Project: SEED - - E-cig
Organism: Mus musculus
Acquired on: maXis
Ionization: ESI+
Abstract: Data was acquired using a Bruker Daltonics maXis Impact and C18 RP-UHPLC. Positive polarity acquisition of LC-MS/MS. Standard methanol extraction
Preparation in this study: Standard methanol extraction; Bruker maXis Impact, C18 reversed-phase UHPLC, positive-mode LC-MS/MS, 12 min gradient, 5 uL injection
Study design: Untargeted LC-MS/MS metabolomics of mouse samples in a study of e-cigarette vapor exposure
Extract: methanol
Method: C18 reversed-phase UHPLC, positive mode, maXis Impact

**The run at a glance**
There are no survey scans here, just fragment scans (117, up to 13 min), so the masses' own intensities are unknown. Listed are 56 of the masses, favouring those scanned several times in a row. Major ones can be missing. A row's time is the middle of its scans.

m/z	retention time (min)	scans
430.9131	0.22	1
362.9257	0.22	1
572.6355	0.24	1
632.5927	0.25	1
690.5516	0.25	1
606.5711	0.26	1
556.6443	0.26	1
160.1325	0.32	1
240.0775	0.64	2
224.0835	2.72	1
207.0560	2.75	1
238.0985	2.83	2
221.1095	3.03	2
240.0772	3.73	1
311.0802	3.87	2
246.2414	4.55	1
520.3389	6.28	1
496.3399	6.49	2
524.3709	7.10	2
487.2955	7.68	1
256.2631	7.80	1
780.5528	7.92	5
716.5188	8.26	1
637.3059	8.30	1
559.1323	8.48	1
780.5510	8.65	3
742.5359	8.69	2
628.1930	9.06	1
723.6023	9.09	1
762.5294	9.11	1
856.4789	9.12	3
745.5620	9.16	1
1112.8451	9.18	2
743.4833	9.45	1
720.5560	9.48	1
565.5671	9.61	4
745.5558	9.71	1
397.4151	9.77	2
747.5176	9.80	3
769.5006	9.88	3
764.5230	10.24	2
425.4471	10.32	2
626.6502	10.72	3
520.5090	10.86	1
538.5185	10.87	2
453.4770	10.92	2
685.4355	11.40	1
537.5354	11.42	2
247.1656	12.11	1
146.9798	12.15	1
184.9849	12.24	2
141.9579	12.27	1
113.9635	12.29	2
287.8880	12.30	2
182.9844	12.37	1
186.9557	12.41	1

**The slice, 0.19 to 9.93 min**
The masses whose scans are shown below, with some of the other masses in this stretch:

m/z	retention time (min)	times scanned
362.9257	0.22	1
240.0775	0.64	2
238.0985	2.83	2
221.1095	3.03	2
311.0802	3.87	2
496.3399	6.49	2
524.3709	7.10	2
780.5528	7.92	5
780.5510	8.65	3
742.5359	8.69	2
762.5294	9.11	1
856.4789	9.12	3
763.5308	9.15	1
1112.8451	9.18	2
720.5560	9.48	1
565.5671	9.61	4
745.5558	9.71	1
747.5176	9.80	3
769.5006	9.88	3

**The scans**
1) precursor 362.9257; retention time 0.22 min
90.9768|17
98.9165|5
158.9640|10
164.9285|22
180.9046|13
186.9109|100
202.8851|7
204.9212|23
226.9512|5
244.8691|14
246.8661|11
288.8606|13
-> Reads as salt cluster ion.

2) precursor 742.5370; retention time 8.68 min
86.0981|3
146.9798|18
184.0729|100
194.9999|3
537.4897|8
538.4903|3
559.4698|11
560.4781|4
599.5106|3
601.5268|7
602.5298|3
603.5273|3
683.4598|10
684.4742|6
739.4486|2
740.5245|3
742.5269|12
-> Ion formula probably C39H78NNaO8P+. Class: Glycerophospholipids.
Peak assignments: 601.5268 C36H74O4P+ | 683.4598 C36H69NaO8P+ loss of C3H9N

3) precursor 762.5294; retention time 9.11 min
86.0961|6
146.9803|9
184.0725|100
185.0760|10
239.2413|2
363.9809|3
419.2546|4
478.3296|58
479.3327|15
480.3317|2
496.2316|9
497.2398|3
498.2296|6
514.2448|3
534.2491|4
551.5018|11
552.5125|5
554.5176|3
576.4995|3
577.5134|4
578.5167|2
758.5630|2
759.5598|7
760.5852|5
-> C40H77NO10P+; most likely C40H76NO10P as [M+H]+. No structure assigned.
Peak assignments: 86.0961 C5H12N+ | 184.0725 C5H15NO4P+ | 478.3296 C24H49NO6P+ | 496.2316 C21H39NO10P+ | 551.5018 C35H67O4+ | 552.5125 C38H66NO+

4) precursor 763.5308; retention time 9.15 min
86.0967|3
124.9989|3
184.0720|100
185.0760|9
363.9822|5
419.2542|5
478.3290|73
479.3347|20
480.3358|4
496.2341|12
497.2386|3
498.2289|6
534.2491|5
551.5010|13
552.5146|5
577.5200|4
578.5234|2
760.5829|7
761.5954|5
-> Probably PS 34:1, C40H76NO10P, as [M+H]+. What was isolated is the M+1 isotope of that ion.

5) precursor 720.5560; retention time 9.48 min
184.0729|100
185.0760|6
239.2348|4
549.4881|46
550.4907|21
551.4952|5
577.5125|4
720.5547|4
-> Lipid: PC 31:0 (C39H78NO8P, [M+H]+).
Peak assignments: 184.0729 C5H15NO4P+ | 549.4881 C35H65O4+ | 720.5547 C39H79NO8P+ precursor

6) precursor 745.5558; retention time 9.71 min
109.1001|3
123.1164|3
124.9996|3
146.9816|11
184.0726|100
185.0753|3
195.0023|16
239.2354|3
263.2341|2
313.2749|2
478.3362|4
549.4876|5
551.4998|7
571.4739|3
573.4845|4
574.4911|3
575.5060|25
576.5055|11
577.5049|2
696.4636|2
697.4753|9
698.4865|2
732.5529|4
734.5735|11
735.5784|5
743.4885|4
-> Ion formula probably C41H79NO8P+.

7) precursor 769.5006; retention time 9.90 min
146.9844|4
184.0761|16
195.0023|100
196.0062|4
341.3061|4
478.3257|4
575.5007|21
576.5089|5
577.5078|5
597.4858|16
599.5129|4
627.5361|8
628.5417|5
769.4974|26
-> C40H75NaO10P+; most likely C40H75O10P as [M+Na]+. No structure assigned. Class: Glycerophospholipids.
Peak assignments: 146.9844 C4H4O4P+ | 195.0023 C3H9NaO6P+ | 341.3061 C21H41O3+ | 769.4974 C40H75NaO10P+ precursor

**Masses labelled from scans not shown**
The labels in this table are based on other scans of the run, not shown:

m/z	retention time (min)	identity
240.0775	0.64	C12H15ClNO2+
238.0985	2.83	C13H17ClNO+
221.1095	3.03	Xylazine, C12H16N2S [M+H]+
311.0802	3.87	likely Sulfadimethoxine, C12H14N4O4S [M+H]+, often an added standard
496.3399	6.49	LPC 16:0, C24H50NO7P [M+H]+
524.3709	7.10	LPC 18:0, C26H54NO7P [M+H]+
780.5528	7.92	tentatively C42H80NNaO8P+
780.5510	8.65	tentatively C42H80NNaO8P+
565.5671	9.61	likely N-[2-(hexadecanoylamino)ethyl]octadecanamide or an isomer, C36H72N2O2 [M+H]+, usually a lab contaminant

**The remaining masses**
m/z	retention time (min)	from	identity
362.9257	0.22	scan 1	probably a salt cluster ion
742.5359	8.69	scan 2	tentatively C39H78NNaO8P+
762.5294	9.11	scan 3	probably C40H76NO10P [M+H]+
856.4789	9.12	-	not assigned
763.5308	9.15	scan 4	perhaps an isotope peak of C40H77NO10P+
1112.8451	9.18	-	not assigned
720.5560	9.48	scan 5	PC 31:0, C39H78NO8P [M+H]+
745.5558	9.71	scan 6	perhaps an isotope peak of C41H79NO8P+
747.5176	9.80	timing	probably [M+H]+ of the molecule that gives 769.5006 (C40H75O10P)
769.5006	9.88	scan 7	probably C40H75O10P [M+Na]+

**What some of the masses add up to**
- At 9.88 min, 2 masses probably come from one molecule, C40H75O10P: 769.5006 [M+Na]+ and 747.5176 [M+H]+.